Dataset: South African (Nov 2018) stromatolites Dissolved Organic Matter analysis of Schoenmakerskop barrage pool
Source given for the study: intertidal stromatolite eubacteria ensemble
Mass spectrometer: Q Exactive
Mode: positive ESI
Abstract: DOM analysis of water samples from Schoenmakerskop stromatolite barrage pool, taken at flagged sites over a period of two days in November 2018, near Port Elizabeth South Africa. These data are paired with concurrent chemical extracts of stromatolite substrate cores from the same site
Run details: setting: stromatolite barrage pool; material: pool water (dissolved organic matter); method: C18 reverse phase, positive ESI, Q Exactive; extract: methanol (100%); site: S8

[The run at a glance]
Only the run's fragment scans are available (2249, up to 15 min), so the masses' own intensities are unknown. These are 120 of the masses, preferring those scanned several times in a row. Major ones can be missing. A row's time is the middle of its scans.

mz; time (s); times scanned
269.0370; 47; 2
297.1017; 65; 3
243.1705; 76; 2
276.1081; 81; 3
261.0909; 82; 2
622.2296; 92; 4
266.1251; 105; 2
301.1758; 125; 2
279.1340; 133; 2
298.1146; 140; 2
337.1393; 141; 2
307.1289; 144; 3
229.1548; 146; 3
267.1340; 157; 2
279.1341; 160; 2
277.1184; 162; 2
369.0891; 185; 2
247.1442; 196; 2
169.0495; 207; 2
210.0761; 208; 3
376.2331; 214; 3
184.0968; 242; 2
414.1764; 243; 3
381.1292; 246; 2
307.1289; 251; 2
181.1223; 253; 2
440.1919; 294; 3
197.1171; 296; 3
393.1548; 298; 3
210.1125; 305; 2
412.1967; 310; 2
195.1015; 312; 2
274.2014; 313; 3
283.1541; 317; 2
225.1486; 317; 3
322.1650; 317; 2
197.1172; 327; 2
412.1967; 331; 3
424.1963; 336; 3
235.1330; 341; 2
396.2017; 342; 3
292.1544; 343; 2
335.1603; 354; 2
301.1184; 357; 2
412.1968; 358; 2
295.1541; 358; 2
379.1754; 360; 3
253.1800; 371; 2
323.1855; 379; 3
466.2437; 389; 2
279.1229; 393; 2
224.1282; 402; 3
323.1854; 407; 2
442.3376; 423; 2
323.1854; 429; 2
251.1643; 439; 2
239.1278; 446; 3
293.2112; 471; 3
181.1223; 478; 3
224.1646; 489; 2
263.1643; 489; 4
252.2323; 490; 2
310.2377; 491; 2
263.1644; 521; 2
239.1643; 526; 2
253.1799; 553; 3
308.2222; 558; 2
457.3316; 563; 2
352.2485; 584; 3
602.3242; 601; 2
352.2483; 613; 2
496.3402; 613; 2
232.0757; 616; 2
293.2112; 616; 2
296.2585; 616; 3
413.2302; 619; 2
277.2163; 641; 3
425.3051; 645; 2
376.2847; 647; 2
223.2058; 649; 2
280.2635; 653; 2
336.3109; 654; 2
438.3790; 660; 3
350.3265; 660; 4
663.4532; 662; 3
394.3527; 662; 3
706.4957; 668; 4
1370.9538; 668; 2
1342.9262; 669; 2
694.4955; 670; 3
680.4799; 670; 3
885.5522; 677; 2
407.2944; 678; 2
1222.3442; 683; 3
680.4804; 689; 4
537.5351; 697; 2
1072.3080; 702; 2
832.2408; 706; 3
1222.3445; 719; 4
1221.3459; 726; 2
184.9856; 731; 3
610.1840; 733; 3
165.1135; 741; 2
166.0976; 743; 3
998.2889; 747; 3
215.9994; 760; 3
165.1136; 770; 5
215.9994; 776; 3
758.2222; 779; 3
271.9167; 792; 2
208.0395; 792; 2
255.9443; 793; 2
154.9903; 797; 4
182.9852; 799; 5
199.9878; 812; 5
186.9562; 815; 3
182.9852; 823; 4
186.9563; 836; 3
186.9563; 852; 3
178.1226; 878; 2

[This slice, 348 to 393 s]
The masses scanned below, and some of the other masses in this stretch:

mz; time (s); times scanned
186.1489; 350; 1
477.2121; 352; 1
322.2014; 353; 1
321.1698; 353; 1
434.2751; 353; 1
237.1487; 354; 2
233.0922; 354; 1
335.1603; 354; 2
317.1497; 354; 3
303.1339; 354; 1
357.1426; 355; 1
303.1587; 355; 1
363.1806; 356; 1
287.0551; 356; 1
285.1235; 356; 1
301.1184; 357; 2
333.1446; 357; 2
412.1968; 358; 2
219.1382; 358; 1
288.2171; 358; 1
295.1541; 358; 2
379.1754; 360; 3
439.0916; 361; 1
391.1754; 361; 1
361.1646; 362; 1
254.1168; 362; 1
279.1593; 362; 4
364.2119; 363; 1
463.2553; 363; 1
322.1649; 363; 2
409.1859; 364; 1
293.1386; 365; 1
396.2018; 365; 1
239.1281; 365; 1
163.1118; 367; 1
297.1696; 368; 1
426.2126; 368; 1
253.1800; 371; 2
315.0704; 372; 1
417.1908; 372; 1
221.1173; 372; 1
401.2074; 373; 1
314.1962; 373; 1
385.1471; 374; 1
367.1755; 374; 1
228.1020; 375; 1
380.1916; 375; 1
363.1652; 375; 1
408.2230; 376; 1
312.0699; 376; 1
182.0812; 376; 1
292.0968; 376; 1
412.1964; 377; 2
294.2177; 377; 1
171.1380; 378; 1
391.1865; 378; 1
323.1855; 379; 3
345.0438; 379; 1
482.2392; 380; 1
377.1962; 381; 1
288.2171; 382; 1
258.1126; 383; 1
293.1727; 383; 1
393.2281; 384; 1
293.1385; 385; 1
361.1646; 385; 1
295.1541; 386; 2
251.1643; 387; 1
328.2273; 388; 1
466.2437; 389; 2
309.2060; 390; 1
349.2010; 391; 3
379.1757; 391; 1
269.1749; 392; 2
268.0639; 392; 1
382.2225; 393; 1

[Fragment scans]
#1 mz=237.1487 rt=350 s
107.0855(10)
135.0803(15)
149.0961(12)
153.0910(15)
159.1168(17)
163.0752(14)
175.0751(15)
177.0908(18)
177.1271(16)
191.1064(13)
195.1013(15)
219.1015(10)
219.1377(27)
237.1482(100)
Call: Composition C14H21O3+; not identified further.
Peaks: 237.1482 = precursor; 219.1377 = C14H19O2+ loss of H2O; 195.1013 = C11H15O3+ loss of C3H6; 191.1064 = C12H15O2+ loss of C2H6O; 177.1271 = C12H17O+ loss of C2H4O2; 177.0908 = C11H13O2+ loss of C3H8O; 175.0751 = C11H11O2+; 163.0752 = C10H11O2+ loss of C4H10O; 159.1168 = C12H15+ loss of C2H6O3; 153.0910 = C9H13O2+ loss of C5H8O; 149.0961 = C10H13O+ loss of C4H8O2; 107.0855 = C8H11+

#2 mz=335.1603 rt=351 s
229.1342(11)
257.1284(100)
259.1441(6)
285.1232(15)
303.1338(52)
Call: Ion C17H23N2O5+, likely [M+H]+ of C17H22N2O5; structure open.
Peaks: 303.1338 = C16H19N2O4+ loss of CH4O; 285.1232 = C16H17N2O3+; 259.1441 = C15H19N2O2+ loss of C2H4O3; 257.1284 = C15H17N2O2+ loss of C2H6O3; 229.1342 = C14H17N2O+

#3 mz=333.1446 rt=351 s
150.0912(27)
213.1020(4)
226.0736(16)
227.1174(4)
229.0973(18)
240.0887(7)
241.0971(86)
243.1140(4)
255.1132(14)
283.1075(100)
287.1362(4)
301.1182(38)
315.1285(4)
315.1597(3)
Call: Ion C17H21N2O5+, likely [M+H]+ of C17H20N2O5; structure open.
Peaks: 301.1182 = C16H17N2O4+ loss of CH4O; 283.1075 = C16H15N2O3+; 255.1132 = C15H15N2O2+ loss of C2H6O3; 241.0971 = C14H13N2O2+ loss of C3H8O3; 229.0973 = C13H13N2O2+; 226.0736 = C13H10N2O2+•; 213.1020 = C13H13N2O+; 150.0912 = C9H12NO+

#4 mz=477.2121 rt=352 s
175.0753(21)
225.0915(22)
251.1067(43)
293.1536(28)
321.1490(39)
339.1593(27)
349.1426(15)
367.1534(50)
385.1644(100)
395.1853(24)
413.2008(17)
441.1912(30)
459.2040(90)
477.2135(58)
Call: Ion C25H33O9+, likely [M+H]+ of C25H32O9; structure open.
Peaks: 477.2135 = precursor; 441.1912 = C25H29O7+ loss of 2 H2O; 395.1853 = C24H27O5+; 385.1644 = C22H25O6+ loss of C3H8O3; 367.1534 = C22H23O5+; 349.1426 = C22H21O4+; 339.1593 = C21H23O4+; 293.1536 = C20H21O2+; 251.1067 = C17H15O2+; 225.0915 = C15H13O2+; 175.0753 = C11H11O2+

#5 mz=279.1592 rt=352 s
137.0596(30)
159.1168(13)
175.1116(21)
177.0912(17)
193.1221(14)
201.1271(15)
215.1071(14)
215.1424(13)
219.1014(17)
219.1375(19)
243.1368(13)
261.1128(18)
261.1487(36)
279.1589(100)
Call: Composition C16H23O4+; not identified further.
Peaks: 279.1589 = precursor; 261.1487 = C16H21O3+ loss of H2O; 219.1375 = C14H19O2+ loss of C2H4O2; 219.1014 = C13H15O3+ loss of C3H8O; 215.1424 = C15H19O+ loss of CH2O2 + H2O; 215.1071 = C14H15O2+; 201.1271 = C14H17O+ loss of C2H6O3; 193.1221 = C12H17O2+ loss of C4H6O2; 177.0912 = C11H13O2+; 175.1116 = C12H15O+; 159.1168 = C12H15+; 137.0596 = C8H9O2+

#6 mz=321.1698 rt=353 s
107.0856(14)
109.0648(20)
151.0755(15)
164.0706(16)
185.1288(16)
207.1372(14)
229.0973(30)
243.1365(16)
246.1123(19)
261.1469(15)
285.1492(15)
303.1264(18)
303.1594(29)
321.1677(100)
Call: Composition C18H25O5+; not identified further.
Peaks: 321.1677 = precursor; 303.1594 = C18H23O4+ loss of H2O; 285.1492 = C18H21O3+ loss of 2 H2O; 207.1372 = C13H19O2+; 151.0755 = C9H11O2+; 109.0648 = C7H9O+; 107.0856 = C8H11+

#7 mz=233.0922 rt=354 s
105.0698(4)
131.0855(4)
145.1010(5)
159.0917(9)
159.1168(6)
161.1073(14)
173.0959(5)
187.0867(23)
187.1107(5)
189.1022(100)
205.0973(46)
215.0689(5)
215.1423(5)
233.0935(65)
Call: Ion C12H13N2O3+, likely [M+H]+ of C12H12N2O3; structure open.
Candidates for C12H12N2O3 [M+H]+, with the chance of each: 4,6,7-trimethyl-3-oxoquinoxaline-2-carboxylic acid, Cc1cc2nc(C(=O)O)c(=O)n(C)c2cc1C 0.23; 2-(6,7-dimethyl-3-oxo-4H-quinoxalin-2-yl)acetic acid, Cc1cc2nc(CC(=O)O)c(=O)[nH]c2cc1C 0.07; other 0.70
Peaks: 233.0935 = precursor; 205.0973 = C11H13N2O2+ loss of CO; 189.1022 = C11H13N2O+ loss of CO2; 187.0867 = C11H11N2O+ loss of CH2O2; 161.1073 = C10H13N2+ loss of C2O3; 159.0917 = C10H11N2+ loss of C2H2O3; 145.1010 = C11H13+ loss of CN2O3

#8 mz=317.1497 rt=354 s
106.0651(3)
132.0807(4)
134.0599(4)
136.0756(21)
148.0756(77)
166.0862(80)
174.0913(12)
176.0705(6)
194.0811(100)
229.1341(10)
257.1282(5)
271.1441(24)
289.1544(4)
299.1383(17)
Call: Ion C17H21N2O4+, likely [M+H]+ of C17H20N2O4; structure open.
Candidates for C17H20N2O4 [M+H]+, with the chance of each: Cc1c(C=O)[nH]c(Cc2[nH]c(C=O)c(C)c2CCC(=O)O)c1C (in silico) 0.13; Cc1c(C=O)[nH]c(Cc2[nH]c(C=O)c(CCC(=O)O)c2C)c1C (in silico) 0.03; other 0.84
Peaks: 299.1383 = C17H19N2O3+ loss of H2O; 289.1544 = C16H21N2O3+ loss of CO; 271.1441 = C16H19N2O2+ loss of CH2O2; 257.1282 = C15H17N2O2+ loss of C2H4O2; 229.1341 = C14H17N2O+ loss of C3H4O3; 194.0811 = C10H12NO3+; 176.0705 = C10H10NO2+; 174.0913 = C11H12NO+; 166.0862 = C9H12NO2+; 148.0756 = C9H10NO+; 136.0756 = C8H10NO+; 134.0599 = C8H8NO+

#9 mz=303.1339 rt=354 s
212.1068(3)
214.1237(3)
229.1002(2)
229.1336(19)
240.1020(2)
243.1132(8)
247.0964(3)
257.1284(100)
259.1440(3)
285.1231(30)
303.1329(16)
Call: Composition C16H19N2O4+; not identified further.
Peaks: 303.1329 = precursor; 285.1231 = C16H17N2O3+ loss of H2O; 257.1284 = C15H17N2O2+ loss of CH2O2; 243.1132 = C14H15N2O2+ loss of C2H4O2; 229.1336 = C14H17N2O+ loss of C2H2O3

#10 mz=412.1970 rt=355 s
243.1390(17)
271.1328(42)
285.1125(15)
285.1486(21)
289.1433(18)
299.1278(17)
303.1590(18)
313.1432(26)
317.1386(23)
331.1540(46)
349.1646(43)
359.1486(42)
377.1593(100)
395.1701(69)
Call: Ion C20H30NO8+, likely [M+NH4]+ of C20H26O8; structure open.
Peaks: 395.1701 = C20H27O8+ loss of NH3; 377.1593 = C20H25O7+ loss of H2O + NH3; 359.1486 = C20H23O6+ loss of 2 H2O + NH3; 349.1646 = C19H25O6+ loss of CH5NO2; 331.1540 = C19H23O5+; 317.1386 = C18H21O5+; 313.1432 = C19H21O4+; 303.1590 = C18H23O4+; 299.1278 = C18H19O4+; 289.1433 = C17H21O4+; 285.1486 = C18H21O3+; 285.1125 = C17H17O4+; 271.1328 = C17H19O3+

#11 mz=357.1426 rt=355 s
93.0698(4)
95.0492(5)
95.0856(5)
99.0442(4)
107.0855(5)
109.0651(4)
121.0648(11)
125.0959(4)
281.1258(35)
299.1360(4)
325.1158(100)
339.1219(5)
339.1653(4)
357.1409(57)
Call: Elutes with scan 2, and the two masses fit one molecule, C17H22N2O5, as [M+H]+ there and [M+Na]+ here. The ion is then C17H22N2NaO5+.
Peaks: 357.1409 = precursor; 325.1158 = C16H18N2NaO4+ loss of CH4O; 281.1258 = C15H18N2NaO2+ loss of C2H4O3; 121.0648 = C8H9O+; 109.0651 = C7H9O+; 107.0855 = C8H11+; 95.0856 = C7H11+; 95.0492 = C6H7O+

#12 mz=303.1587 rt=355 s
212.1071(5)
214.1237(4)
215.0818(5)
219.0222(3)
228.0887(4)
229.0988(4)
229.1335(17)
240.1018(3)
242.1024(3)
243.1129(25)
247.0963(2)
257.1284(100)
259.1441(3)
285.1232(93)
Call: Likely metal adduct ion.

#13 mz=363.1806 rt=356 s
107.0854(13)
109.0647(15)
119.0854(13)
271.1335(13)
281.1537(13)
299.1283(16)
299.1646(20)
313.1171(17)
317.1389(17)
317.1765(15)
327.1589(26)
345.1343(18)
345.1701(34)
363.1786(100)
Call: Ion C20H27O6+, likely [M+H]+ of C20H26O6; structure open.
Peaks: 363.1786 = precursor; 345.1701 = C20H25O5+ loss of H2O; 327.1589 = C20H23O4+ loss of 2 H2O; 317.1389 = C18H21O5+ loss of C2H6O; 299.1646 = C19H23O3+ loss of CH2O2 + H2O; 299.1283 = C18H19O4+; 281.1537 = C19H21O2+; 271.1335 = C17H19O3+ loss of C3H8O3; 119.0854 = C9H11+; 109.0647 = C7H9O+; 107.0854 = C8H11+

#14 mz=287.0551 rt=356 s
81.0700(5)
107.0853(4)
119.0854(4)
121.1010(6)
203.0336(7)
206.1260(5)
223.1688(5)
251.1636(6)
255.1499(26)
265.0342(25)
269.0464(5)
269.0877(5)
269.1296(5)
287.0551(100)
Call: Small ions: 81.0700 C6H9+.

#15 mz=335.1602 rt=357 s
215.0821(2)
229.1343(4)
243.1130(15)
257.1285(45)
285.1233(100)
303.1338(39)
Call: Ion C17H23N2O5+, likely [M+H]+ of C17H22N2O5; structure open.
Peaks: 303.1338 = C16H19N2O4+ loss of CH4O; 285.1233 = C16H17N2O3+; 257.1285 = C15H17N2O2+ loss of C2H6O3; 243.1130 = C14H15N2O2+ loss of C3H8O3; 229.1343 = C14H17N2O+

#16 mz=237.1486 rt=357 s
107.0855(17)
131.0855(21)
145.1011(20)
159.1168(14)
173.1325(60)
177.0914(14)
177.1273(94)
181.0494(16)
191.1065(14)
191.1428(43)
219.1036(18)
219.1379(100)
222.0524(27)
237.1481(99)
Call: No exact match. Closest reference: parthenolide, C=C1C(=O)OC2C1CCC(C)=CCCC1(C)OC21 ([M+H]+ 249.1485), shifted by -12.0000 (-C). Formula C14H20O3, [M+H]+. Treat the relationship as a lead only.
Peaks: 237.1481 = precursor; 219.1379 = C14H19O2+ loss of H2O; 191.1428 = C13H19O+ loss of CH2O2; 191.1065 = C12H15O2+ loss of C2H6O; 177.1273 = C12H17O+ loss of C2H4O2; 177.0914 = C11H13O2+ loss of C3H8O; 173.1325 = C13H17+ loss of CH2O2 + H2O; 159.1168 = C12H15+ loss of C2H6O3; 145.1011 = C11H13+ loss of C3H8O3; 131.0855 = C10H11+; 107.0855 = C8H11+

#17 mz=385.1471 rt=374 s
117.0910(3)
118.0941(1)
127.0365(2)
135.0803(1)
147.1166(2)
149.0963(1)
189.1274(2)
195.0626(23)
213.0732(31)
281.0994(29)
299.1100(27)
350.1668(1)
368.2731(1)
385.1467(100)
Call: [M+Na]+ of C16H26O9, probably CC(O)CC(=O)OC(C)CC(=O)OC(C)CC(=O)OC(C)CC(=O)O. Likely class: Carboxylic acids and derivatives.
Candidates for C16H26O9 [M+Na]+, with the chance of each: CC(O)CC(=O)OC(C)CC(=O)OC(C)CC(=O)OC(C)CC(=O)O 0.78; other 0.22
Peaks: 385.1467 = precursor; 299.1100 = C12H20NaO7+ loss of C4H6O2; 281.0994 = C12H18NaO6+; 213.0732 = C8H14NaO5+; 195.0626 = C8H12NaO4+; 189.1274 = C13H17O+; 147.1166 = C11H15+; 127.0365 = C4H8NaO3+; 117.0910 = C6H13O2+

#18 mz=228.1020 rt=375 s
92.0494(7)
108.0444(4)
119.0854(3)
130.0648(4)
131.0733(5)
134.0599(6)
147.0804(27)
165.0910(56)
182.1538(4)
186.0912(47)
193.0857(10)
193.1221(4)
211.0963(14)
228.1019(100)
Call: Composition C14H14NO2+; not identified further.
Peaks: 228.1019 = precursor; 186.0912 = C12H12NO+ loss of C2H2O; 147.0804 = C10H11O+ loss of C4H3NO; 134.0599 = C8H8NO+ loss of C6H6O; 130.0648 = C9H8N+ loss of C5H6O2; 119.0854 = C9H11+; 108.0444 = C6H6NO+; 92.0494 = C6H6N+

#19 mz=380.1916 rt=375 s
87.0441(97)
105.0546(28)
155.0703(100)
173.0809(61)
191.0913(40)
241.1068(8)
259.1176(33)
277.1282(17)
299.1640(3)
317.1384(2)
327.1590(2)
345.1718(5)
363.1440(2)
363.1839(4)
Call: Appears at about the same time as scan 17, and the two masses fit one molecule, C16H26O9, as [M+Na]+ there and [M+NH4]+ here. [M+NH4]+ of C16H26O9, probably CC(O)CC(=O)OC(C)CC(=O)OC(C)CC(=O)OC(C)CC(=O)O.
Candidates for C16H26O9 [M+NH4]+, with the chance of each: CC(O)CC(=O)OC(C)CC(=O)OC(C)CC(=O)OC(C)CC(=O)O 0.71; other 0.29
Peaks: 277.1282 = C12H21O7+; 259.1176 = C12H19O6+; 191.0913 = C8H15O5+; 173.0809 = C8H13O4+; 155.0703 = C8H11O3+; 105.0546 = C4H9O3+; 87.0441 = C4H7O2+

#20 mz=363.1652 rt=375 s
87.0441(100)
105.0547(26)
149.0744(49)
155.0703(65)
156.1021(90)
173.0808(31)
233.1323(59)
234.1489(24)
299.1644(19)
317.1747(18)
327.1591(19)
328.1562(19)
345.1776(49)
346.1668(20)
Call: Elutes with scan 17, and the two masses fit one molecule, C16H26O9, as [M+Na]+ there and [M+H]+ here. [M+H]+ of C16H26O9; best candidate, uncertain: CC(O)CC(=O)OC(C)CC(=O)OC(C)CC(=O)OC(C)CC(=O)O.

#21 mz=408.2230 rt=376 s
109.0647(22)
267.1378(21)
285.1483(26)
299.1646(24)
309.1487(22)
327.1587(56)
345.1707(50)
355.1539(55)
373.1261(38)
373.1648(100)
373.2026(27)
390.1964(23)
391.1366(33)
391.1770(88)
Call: Composition C18H34NO9+; not identified further. A better scan would help confirm this. Some main peaks are unassigned, so the spectrum may be mixed.

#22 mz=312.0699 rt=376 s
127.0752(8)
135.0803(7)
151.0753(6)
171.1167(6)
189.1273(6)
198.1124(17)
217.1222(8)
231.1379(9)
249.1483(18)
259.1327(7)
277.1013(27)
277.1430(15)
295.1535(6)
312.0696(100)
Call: [M+H]+ of C17H11ClFN3; a weak lead is Fc1ccccc1C1=NCc2nccn2-c2ccc(Cl)cc21 or something close to it.

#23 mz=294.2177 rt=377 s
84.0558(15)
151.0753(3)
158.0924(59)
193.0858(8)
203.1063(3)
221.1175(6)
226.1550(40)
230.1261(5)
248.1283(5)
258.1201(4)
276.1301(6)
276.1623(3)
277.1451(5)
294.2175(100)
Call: Neutral losses: C5H8 to 226.1550. Small ions: 158.0924 C6H12N3O2+, 84.0558 C3H6N3+. Formula candidates: C16H28N3O2+, score 0.18.

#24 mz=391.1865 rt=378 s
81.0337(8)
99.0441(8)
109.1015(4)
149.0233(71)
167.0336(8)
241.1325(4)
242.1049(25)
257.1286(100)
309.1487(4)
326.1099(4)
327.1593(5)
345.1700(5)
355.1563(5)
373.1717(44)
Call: Small ions: 99.0441 C5H7O2+, 81.0337 C5H5O+.

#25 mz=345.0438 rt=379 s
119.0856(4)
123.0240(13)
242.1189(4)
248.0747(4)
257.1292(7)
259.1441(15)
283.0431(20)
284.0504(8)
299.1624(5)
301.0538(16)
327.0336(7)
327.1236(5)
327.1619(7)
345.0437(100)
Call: Best ion formula, uncertain: C17H11ClFN2O3+. A better scan would help confirm this.

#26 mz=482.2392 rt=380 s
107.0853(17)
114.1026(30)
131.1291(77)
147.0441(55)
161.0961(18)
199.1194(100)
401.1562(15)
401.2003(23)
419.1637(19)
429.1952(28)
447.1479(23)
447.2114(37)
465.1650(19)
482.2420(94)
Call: Small ions: 131.1291 C5H15N4+, 114.1026 C5H12N3+, 107.0853 C8H11+.

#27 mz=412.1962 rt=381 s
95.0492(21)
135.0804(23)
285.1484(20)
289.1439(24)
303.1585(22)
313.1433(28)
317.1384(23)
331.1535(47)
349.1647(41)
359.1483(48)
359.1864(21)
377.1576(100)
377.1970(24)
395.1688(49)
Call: Ion C20H30NO8+, likely [M+NH4]+ of C20H26O8; structure open.
Peaks: 395.1688 = C20H27O8+ loss of NH3; 359.1483 = C20H23O6+ loss of 2 H2O + NH3; 349.1647 = C19H25O6+ loss of CH5NO2; 331.1535 = C19H23O5+; 317.1384 = C18H21O5+; 313.1433 = C19H21O4+; 303.1585 = C18H23O4+; 289.1439 = C17H21O4+; 285.1484 = C18H21O3+; 95.0492 = C6H7O+

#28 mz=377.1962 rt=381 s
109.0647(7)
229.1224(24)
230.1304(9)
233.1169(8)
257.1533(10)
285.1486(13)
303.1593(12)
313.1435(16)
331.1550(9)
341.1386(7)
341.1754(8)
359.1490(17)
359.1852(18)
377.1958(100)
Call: Ion C21H29O6+, likely [M+H]+ of C21H28O6; structure open.
Peaks: 377.1958 = precursor; 359.1852 = C21H27O5+ loss of H2O; 341.1754 = C21H25O4+ loss of 2 H2O; 331.1550 = C19H23O5+ loss of C2H6O; 313.1435 = C19H21O4+; 303.1593 = C18H23O4+ loss of C3H6O2; 285.1486 = C18H21O3+ loss of C3H8O3; 257.1533 = C17H21O2+; 233.1169 = C14H17O3+; 230.1304 = C15H18O2+•; 229.1224 = C15H17O2+; 109.0647 = C7H9O+

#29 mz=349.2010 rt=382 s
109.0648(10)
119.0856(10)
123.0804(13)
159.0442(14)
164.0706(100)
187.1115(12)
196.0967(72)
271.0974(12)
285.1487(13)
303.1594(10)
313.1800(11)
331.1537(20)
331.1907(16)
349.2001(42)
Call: Ion C20H29O5+, likely [M+H]+ of C20H28O5; structure open.

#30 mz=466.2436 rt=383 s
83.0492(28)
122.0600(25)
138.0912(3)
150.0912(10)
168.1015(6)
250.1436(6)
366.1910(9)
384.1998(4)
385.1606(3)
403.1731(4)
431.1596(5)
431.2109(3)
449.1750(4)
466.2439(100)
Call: Best ion formula, uncertain: C24H36NO8+.
Peaks: 466.2439 = precursor; 366.1910 = C19H28NO6+; 250.1436 = C14H20NO3+; 168.1015 = C9H14NO2+; 150.0912 = C9H12NO+; 138.0912 = C8H12NO+; 122.0600 = C7H8NO+; 83.0492 = C5H7O+

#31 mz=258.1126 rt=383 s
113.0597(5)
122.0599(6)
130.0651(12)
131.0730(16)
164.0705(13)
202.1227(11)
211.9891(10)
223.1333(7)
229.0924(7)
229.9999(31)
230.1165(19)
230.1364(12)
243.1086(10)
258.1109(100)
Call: Best ion formula, uncertain: C15H16NO3+. A better scan would help confirm this.

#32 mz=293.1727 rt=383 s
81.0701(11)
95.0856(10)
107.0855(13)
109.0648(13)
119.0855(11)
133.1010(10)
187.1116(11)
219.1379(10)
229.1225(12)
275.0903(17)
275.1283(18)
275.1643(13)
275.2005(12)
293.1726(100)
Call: Ion C15H26NaO4+, likely [M+Na]+ of C15H26O4; structure open. This ion alone may not settle the call.
Peaks: 293.1726 = precursor; 219.1379 = C14H19O2+; 187.1116 = C13H15O+; 119.0855 = C9H11+; 109.0648 = C7H9O+; 107.0855 = C8H11+; 95.0856 = C7H11+; 81.0701 = C6H9+

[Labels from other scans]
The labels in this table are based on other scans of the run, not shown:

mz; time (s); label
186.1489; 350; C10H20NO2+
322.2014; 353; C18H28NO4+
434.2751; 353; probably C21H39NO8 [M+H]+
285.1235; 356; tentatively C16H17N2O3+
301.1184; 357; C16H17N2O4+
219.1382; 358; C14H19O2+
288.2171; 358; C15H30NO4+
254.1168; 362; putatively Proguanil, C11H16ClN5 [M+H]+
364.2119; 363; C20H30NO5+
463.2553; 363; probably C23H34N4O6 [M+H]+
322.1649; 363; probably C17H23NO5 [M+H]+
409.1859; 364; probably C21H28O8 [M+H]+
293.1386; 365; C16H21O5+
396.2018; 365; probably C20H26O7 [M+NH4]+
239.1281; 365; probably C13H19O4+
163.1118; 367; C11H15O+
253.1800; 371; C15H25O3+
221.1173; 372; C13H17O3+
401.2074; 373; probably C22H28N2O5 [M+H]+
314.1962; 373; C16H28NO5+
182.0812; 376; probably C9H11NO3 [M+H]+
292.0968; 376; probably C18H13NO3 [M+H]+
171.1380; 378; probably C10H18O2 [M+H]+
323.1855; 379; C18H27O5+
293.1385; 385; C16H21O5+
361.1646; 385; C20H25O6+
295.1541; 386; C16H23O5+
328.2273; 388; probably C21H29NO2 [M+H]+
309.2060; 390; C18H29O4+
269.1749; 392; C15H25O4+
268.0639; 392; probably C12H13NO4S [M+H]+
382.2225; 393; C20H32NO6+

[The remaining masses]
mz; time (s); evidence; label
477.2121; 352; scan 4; probably C25H32O9 [M+H]+
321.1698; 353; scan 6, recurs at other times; C18H25O5+ (perhaps background, or a peak's tail)
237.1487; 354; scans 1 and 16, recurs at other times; probably C14H20O3 [M+H]+ (perhaps background, or a peak's tail)
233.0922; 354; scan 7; probably C12H12N2O3 [M+H]+
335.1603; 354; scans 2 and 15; probably C17H22N2O5 [M+H]+
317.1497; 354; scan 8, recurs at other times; probably C17H20N2O4 [M+H]+ (perhaps background, or a peak's tail)
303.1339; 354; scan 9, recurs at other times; C16H19N2O4+ (perhaps background, or a peak's tail)
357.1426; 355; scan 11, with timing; probably [M+Na]+ of the molecule that gives 335.1603 (C17H22N2O5)
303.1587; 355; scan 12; probably a metal adduct ion
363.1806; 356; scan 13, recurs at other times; probably C20H26O6 [M+H]+ (perhaps background, or a peak's tail)
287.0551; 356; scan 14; unknown
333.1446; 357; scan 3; probably C17H20N2O5 [M+H]+
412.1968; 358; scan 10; probably C20H26O8 [M+NH4]+
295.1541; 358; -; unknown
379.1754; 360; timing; probably [M+H]+ of the molecule that gives 396.2018 (C20H26O7)
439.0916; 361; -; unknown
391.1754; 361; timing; probably [M+H-H2O]+ of the molecule that gives 409.1859 (C21H28O8)
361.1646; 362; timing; probably [M+H-H2O]+ of the molecule that gives 396.2018 (C20H26O7)
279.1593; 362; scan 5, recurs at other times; C16H23O4+ (perhaps background, or a peak's tail)
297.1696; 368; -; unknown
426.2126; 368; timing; probably [M+NH4]+ of the molecule that gives 409.1859 (C21H28O8)
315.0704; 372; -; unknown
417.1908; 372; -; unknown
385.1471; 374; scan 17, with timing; probably [M+Na]+ of the molecule that gives 380.1916 (C16H26O9)
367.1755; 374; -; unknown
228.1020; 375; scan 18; C14H14NO2+
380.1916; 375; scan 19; likely CC(O)CC(=O)OC(C)CC(=O)OC(C)CC(=O)OC(C)CC(=O)O, C16H26O9 [M+NH4]+
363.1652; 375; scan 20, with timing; probably [M+H]+ of the molecule that gives 380.1916 (C16H26O9)
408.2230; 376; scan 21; probably C18H34NO9+ (the spectrum may be mixed)
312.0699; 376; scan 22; tentatively Fc1ccccc1C1=NCc2nccn2-c2ccc(Cl)cc21 or an isomer, C17H11ClFN3 [M+H]+
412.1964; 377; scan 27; probably C20H26O8 [M+NH4]+
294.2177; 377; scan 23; unknown
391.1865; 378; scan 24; unknown
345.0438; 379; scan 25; tentatively C17H11ClFN2O3+
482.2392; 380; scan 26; unknown
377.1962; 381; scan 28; probably C21H28O6 [M+H]+
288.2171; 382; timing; probably [M+NH4]+ of the molecule that gives 293.1727 (C15H26O4)
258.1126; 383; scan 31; tentatively C15H16NO3+
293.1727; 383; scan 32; probably C15H26O4 [M+Na]+
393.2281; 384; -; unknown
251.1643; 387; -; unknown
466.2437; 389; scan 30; tentatively C24H36NO8+
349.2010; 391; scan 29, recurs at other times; probably C20H28O5 [M+H]+ (perhaps background, or a peak's tail)
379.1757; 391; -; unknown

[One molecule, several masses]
- At 354 s, 2 masses probably come from one molecule, C17H22N2O5: 335.1603 [M+H]+ and 357.1426 [M+Na]+.
- At 364 s, 3 masses probably come from one molecule, C21H28O8: 409.1859 [M+H]+, 426.2126 [M+NH4]+ and 391.1754 [M+H-H2O]+.
- At 365 s, 3 masses probably come from one molecule, C20H26O7: 396.2018 [M+NH4]+, 379.1754 [M+H]+ and 361.1646 [M+H-H2O]+.
- At 375 s, 3 masses probably come from one molecule, likely CC(O)CC(=O)OC(C)CC(=O)OC(C)CC(=O)OC(C)CC(=O)O (C16H26O9): 380.1916 [M+NH4]+, 363.1652 [M+H]+ and 385.1471 [M+Na]+.
- At 383 s, 2 masses probably come from one molecule, C15H26O4: 293.1727 [M+Na]+ and 288.2171 [M+NH4]+.